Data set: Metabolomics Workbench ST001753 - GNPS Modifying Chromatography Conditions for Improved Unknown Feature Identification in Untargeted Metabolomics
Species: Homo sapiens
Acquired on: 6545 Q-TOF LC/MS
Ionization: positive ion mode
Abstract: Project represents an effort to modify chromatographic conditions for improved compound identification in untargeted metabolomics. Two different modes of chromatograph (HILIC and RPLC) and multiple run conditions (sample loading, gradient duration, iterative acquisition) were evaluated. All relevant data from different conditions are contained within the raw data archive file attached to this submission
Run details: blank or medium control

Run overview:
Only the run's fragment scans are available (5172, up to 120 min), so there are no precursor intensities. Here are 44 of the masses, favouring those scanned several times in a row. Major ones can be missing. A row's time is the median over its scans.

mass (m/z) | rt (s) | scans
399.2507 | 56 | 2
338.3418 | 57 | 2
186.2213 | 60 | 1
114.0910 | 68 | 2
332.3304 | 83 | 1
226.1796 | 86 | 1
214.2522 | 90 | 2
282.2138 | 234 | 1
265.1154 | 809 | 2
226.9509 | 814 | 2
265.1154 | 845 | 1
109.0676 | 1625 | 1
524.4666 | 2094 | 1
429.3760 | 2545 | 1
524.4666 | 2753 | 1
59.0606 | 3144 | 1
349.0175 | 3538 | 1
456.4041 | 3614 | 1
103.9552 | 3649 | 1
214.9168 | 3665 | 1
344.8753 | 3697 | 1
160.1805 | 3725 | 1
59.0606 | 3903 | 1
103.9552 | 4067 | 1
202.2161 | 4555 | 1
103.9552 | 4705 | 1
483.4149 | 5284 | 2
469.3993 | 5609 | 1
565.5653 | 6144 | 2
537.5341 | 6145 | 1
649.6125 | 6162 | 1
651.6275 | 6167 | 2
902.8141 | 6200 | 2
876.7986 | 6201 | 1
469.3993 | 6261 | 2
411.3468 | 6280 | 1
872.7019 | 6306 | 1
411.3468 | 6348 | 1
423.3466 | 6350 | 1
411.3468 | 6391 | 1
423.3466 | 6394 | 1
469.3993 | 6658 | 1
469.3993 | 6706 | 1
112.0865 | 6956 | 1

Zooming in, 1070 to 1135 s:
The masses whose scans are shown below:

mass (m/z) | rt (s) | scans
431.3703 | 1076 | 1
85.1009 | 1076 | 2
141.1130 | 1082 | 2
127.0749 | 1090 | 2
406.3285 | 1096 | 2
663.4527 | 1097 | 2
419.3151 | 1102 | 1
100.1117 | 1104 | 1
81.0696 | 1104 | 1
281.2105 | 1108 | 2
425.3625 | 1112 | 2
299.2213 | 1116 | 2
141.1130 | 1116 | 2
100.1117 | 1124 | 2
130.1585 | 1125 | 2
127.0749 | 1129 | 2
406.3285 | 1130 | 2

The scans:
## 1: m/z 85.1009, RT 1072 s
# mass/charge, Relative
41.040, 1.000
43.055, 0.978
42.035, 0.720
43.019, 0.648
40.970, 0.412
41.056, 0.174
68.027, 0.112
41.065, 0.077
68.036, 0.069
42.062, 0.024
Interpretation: The ion is C6H13+. A better scan would help confirm this. Much of the strong signal is not assigned to this ion.

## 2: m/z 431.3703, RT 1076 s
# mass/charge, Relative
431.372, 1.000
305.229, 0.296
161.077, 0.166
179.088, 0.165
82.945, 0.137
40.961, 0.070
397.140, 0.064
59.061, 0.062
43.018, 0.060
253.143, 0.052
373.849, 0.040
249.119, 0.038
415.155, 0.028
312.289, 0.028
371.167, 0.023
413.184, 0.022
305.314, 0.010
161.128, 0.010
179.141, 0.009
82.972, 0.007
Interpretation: By mass alone: 59.061 C2H7N2+, 43.018 C2H3O+.

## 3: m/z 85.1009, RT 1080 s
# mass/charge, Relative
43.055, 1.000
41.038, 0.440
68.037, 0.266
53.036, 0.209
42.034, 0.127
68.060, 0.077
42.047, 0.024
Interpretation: The ion is C6H13+. Possibly formed in the source. Estimated probability 0.93.
Peak assignments: 43.055 C3H7+ (C3H6 lost); 41.038 C3H5+ (C3H8 lost)

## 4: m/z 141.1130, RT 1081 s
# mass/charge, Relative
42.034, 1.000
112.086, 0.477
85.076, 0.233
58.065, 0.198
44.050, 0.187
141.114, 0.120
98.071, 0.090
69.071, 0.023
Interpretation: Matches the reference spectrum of Methenamine. Formula C6H12N4, ion [M+H]+, structure C1N2CN3CN1CN(C2)C3. (Organoheterocyclic compounds / Triazinanes).
Peak assignments: 141.114 C6H13N4+ (precursor); 112.086 C5H10N3+ (CH3N lost); 98.071 C4H8N3+ (C2H5N lost); 85.076 C4H9N2+ (C2H4N2 lost); 58.065 C3H8N+ (C3H5N3 lost); 44.050 C2H6N+ (C4H7N3 lost); 42.034 C2H4N+ (C4H9N3 lost)

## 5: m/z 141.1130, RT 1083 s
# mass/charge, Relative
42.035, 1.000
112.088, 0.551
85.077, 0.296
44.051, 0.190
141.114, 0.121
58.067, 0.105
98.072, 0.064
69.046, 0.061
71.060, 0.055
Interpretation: [M+H]+ of Methenamine (C6H12N4); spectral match. C1N2CN3CN1CN(C2)C3. Compound class: Triazinanes.
Peak assignments: 141.114 C6H13N4+ (precursor); 112.088 C5H10N3+ (CH3N lost); 98.072 C4H8N3+ (C2H5N lost); 85.077 C4H9N2+ (C2H4N2 lost); 71.060 C3H7N2+ (C3H6N2 lost); 42.035 C2H4N+ (C4H9N3 lost)

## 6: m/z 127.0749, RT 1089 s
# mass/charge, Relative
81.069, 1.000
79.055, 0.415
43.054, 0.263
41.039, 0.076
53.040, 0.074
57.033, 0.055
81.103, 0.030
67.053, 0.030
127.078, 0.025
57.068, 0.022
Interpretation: The ion is C7H11O2+. Estimated probability 1.00.
Peak assignments: 81.069 C6H9+ (CH2O2 lost); 79.055 C6H7+ (CH4O2 lost); 57.033 C3H5O+ (C4H6O lost); 53.040 C4H5+ (C3H6O2 lost); 43.054 C3H7+ (C4H4O2 lost); 41.039 C3H5+ (C4H6O2 lost)

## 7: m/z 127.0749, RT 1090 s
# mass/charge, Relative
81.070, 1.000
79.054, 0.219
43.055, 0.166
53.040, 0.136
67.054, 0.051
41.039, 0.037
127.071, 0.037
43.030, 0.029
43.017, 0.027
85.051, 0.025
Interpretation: The ion is C7H11O2+. Estimated probability 1.00.
Peak assignments: 81.070 C6H9+ (CH2O2 lost); 79.054 C6H7+ (CH4O2 lost); 67.054 C5H7+ (C2H4O2 lost); 53.040 C4H5+ (C3H6O2 lost); 43.055 C3H7+ (C4H4O2 lost)

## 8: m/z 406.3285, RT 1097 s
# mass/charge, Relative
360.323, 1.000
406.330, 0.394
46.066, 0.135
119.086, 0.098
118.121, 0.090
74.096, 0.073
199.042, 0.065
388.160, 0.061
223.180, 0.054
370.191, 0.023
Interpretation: Precursor loses CH2O2 to 360.323. By mass alone: 119.086 C9H11+, 74.096 C4H12N+, 46.066 C2H8N+. Tentative formulas, best first: C20H44N3O5+ 0.10.

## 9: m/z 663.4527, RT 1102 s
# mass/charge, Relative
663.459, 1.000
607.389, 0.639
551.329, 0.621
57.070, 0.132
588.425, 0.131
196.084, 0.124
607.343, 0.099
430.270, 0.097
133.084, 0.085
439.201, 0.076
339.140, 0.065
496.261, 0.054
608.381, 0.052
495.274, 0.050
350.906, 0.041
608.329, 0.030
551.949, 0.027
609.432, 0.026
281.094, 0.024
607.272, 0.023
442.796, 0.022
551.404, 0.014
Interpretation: Tentatively Tris(2,4-di-tert-butylphenyl)phosphate, CC(C)(C)c1ccc(OP(=O)(Oc2ccc(C(C)(C)C)cc2C(C)(C)C)Oc2ccc(C(C)(C)C)cc2C(C)(C)C)c(C(C)(C)C)c1 or a related isomer (C42H63O4P, [M+H]+). Estimated probability 0.57. Likely class: Organic phosphoric acids and derivatives.
Structure candidates for C42H63O4P [M+H]+, most likely first: Tris(2,4-di-tert-butylphenyl)phosphate, CC(C)(C)c1ccc(OP(=O)(Oc2ccc(C(C)(C)C)cc2C(C)(C)C)Oc2ccc(C(C)(C)C)cc2C(C)(C)C)c(C(C)(C)C)c1 (0.43); CC(C)(C)c1cc(OP(=O)(Oc2ccc(C(C)(C)C)cc2C(C)(C)C)Oc2ccc(C(C)(C)C)cc2C(C)(C)C)cc(C(C)(C)C)c1 (0.03); none of these (0.54)
Peak assignments: 663.459 C42H64O4P+ (precursor); 607.389 C38H56O4P+ (C4H8 lost); 551.329 C34H48O4P+; 439.201 C26H32O4P+; 57.070 C4H9+

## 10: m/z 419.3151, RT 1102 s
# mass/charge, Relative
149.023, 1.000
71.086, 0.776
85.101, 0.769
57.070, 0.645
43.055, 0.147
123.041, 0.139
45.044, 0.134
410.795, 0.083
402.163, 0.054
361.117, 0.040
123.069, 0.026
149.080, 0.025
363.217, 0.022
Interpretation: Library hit: Bis(3,5,5-trimethylhexyl) phthalate; C26H42O4; [M+H]+; CC(CCOC(=O)c1ccccc1C(=O)OCCC(C)CC(C)(C)C)CC(C)(C)C. Alternative with the same formula: Maxacalcitol (C=C1C(=CC=C2CCCC3(C)C2CCC3C(C)OCCC(C)(C)O)CC(O)CC1O).
Peak assignments: 149.023 C8H5O3+; 85.101 C6H13+; 71.086 C5H11+; 57.070 C4H9+; 43.055 C3H7+

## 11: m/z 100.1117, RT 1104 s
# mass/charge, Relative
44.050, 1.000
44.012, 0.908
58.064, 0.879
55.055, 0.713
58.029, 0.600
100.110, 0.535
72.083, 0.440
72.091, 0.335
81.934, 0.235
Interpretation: Precursor loses C3H6 to 58.064, C2H7N to 55.055, C4H8 to 44.050. By mass alone: 58.064 C3H8N+, 55.055 C4H7+, 44.050 C2H6N+.

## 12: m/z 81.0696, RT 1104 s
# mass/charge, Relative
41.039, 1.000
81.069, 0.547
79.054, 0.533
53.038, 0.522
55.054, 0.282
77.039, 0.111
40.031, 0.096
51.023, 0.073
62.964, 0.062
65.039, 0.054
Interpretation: Best ion formula, uncertain: C6H9+. Estimated probability 0.73.
Peak assignments: 81.069 C6H9+ (precursor); 65.039 C5H5+ (CH4 lost); 55.054 C4H7+ (C2H2 lost); 53.038 C4H5+ (C2H4 lost); 51.023 C4H3+ (C2H6 lost); 41.039 C3H5+ (C3H4 lost)

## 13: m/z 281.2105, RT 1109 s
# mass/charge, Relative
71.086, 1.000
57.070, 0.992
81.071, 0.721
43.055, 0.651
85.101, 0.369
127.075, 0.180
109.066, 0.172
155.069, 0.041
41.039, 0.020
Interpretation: The ion is C17H29O3+. Estimated probability 0.99.
Peak assignments: 127.075 C7H11O2+; 109.066 C7H9O+; 85.101 C6H13+; 81.071 C6H9+; 71.086 C5H11+; 57.070 C4H9+; 43.055 C3H7+

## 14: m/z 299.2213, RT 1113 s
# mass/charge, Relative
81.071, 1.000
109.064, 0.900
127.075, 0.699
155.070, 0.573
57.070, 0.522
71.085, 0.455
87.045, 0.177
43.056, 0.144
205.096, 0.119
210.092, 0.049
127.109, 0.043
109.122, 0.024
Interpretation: Likely formula C17H30O4 ([M+H]+, ion C17H31O4+). Estimated probability 0.99.
Structure candidates for C17H30O4 [M+H]+, most likely first: 2-(7-methyloctoxycarbonyl)cyclohexane-1-carboxylic acid, CC(C)CCCCCCOC(=O)C1CCCCC1C(=O)O (in silico) (0.07); Mono-isononyl-cyclohexane-1,2-dicarboxylate, CCCCC(C)CCCOC(=O)C1CCCCC1C(=O)O (0.05); none of these (0.88)
Peak assignments: 155.070 C8H11O3+; 127.075 C7H11O2+; 109.064 C7H9O+; 81.071 C6H9+; 71.085 C5H11+; 57.070 C4H9+

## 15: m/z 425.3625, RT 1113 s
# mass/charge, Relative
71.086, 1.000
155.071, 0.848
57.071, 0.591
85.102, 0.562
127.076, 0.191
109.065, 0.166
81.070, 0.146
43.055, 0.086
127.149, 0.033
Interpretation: DINCH, C26H48O4, [M+H]+, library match (level 2). SMILES CC(C)CCCCCCOC(=O)C1CCCCC1C(=O)OCCCCCCC(C)C.
Peak assignments: 155.071 C8H11O3+; 127.149 C9H19+ (*CCCCCCC(C)C); 127.076 C7H11O2+; 109.065 C7H9O+; 85.102 C6H13+ (*CCCC(C)C); 81.070 C6H9+; 71.086 C5H11+ (*CCC(C)C); 57.071 C4H9+ (*CC(C)C)

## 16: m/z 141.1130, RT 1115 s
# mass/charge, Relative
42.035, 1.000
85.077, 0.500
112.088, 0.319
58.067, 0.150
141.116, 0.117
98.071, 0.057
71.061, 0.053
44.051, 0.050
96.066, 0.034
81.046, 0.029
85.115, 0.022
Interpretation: [M+H]+ of Methenamine (C6H12N4); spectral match. C1N2CN3CN1CN(C2)C3. Compound class: Organoheterocyclic compounds > Triazinanes.
Peak assignments: 112.088 C5H10N3+ (CH3N lost); 98.071 C4H8N3+ (C2H5N lost); 85.077 C4H9N2+ (C2H4N2 lost); 71.061 C3H7N2+ (C3H6N2 lost); 42.035 C2H4N+ (C4H9N3 lost)

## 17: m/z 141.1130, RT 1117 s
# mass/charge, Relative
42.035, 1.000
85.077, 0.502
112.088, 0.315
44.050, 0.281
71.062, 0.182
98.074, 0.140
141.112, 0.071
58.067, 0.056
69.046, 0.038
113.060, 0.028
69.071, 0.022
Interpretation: Putatively Methenamine (C6H12N4, [M+H]+): C1N2CN3CN1CN(C2)C3. (Organoheterocyclic compounds / Triazinanes).
Peak assignments: 141.112 C6H13N4+ (precursor); 112.088 C5H10N3+ (CH3N lost); 85.077 C4H9N2+ (C2H4N2 lost); 69.046 C3H5N2+ (C3H8N2 lost); 44.050 C2H6N+ (C4H7N3 lost); 42.035 C2H4N+ (C4H9N3 lost)

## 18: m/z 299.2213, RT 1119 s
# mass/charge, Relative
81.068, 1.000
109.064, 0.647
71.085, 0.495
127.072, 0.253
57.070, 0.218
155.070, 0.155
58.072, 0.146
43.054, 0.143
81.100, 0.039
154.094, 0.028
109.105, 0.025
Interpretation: Best ion formula, uncertain: C17H31O4+. The call may need more than this one scan. Estimated probability 0.72.
Peak assignments: 155.070 C8H11O3+; 109.064 C7H9O+; 71.085 C5H11+; 57.070 C4H9+; 43.054 C3H7+

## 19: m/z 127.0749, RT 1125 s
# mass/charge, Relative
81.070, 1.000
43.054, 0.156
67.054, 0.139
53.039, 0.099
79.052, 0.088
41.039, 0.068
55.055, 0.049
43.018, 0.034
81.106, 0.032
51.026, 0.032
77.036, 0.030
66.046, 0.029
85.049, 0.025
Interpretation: The ion is C7H11O2+. Estimated probability 1.00.
Peak assignments: 81.070 C6H9+ (CH2O2 lost); 67.054 C5H7+ (C2H4O2 lost); 55.055 C4H7+ (C3H4O2 lost); 53.039 C4H5+ (C3H6O2 lost); 43.054 C3H7+ (C4H4O2 lost); 41.039 C3H5+ (C4H6O2 lost)

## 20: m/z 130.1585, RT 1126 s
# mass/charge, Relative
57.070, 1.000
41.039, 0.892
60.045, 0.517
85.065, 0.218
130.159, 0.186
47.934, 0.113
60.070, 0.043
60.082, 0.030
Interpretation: The ion is C8H20N+. Estimated probability 0.98. Likely class: Organonitrogen compounds.
Peak assignments: 130.159 C8H20N+ (precursor); 57.070 C4H9+ (C4H11N lost); 41.039 C3H5+

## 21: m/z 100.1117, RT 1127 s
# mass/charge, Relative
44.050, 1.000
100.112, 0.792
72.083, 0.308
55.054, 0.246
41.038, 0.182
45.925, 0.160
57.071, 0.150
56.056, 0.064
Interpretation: Likely formula C6H13N ([M+H]+, ion C6H14N+). Estimated probability 0.86.
Peak assignments: 100.112 C6H14N+ (precursor); 57.071 C4H9+ (C2H5N lost); 55.054 C4H7+ (C2H7N lost); 44.050 C2H6N+ (C4H8 lost); 41.038 C3H5+ (C3H9N lost)

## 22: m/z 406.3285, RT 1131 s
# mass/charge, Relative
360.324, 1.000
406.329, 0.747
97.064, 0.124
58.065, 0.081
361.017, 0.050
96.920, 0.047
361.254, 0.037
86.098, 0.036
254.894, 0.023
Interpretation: Precursor loses CH2O2 to 360.324. Tentative formulas, best first: C25H44NO3+ 0.68. If right, neutral C25H43NO3, [M+H]+. Assuming C25H44NO3+: fragments: 360.324 C24H42NO+, 97.064 C6H9O+, 58.065 C3H8N+.

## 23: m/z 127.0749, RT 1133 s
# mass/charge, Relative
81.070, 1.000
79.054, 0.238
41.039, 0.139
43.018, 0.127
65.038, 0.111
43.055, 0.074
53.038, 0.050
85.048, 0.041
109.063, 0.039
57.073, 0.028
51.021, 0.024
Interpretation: The ion is C7H11O2+. Estimated probability 1.00.
Peak assignments: 81.070 C6H9+ (CH2O2 lost); 79.054 C6H7+ (CH4O2 lost); 65.038 C5H5+ (C2H6O2 lost); 53.038 C4H5+ (C3H6O2 lost); 43.055 C3H7+ (C4H4O2 lost); 43.018 C2H3O+ (C5H8O lost); 41.039 C3H5+ (C4H6O2 lost)

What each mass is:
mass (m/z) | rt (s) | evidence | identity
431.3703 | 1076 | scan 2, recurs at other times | unknown (perhaps background, or a peak's tail)
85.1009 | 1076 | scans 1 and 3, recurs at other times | probably C6H13+ (the spectrum may be mixed) (perhaps background, or a peak's tail)
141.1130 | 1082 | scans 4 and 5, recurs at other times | putatively Methenamine, C6H12N4 [M+H]+, usually a lab contaminant (perhaps background, or a peak's tail)
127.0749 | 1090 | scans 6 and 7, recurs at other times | C7H11O2+ (perhaps background, or a peak's tail)
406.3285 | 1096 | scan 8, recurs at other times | unknown (perhaps background, or a peak's tail)
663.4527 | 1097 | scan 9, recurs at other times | tentatively Tris(2,4-di-tert-butylphenyl)phosphate or an isomer, C42H63O4P [M+H]+, usually a lab contaminant (perhaps background, or a peak's tail)
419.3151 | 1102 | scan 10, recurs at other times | putatively Bis(3,5,5-trimethylhexyl) phthalate or an isomer, C26H42O4 [M+H]+, usually a lab contaminant (perhaps background, or a peak's tail)
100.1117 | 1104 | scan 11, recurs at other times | unknown (perhaps background, or a peak's tail)
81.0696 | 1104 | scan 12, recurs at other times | tentatively C6H9+ (perhaps background, or a peak's tail)
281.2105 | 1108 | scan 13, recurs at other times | C17H29O3+ (perhaps background, or a peak's tail)
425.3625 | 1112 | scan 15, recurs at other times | putatively DINCH, C26H48O4 [M+H]+, usually a lab contaminant (perhaps background, or a peak's tail)
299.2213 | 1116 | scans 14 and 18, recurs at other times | probably C17H30O4 [M+H]+ (perhaps background, or a peak's tail)
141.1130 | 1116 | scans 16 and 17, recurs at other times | putatively Methenamine, C6H12N4 [M+H]+, usually a lab contaminant (perhaps background, or a peak's tail)
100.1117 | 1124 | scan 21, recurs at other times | probably C6H13N [M+H]+ (perhaps background, or a peak's tail)
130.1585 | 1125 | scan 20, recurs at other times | C8H20N+ (perhaps background, or a peak's tail)
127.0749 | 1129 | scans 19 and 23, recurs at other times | C7H11O2+ (perhaps background, or a peak's tail)
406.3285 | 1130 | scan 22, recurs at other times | unknown (perhaps background, or a peak's tail)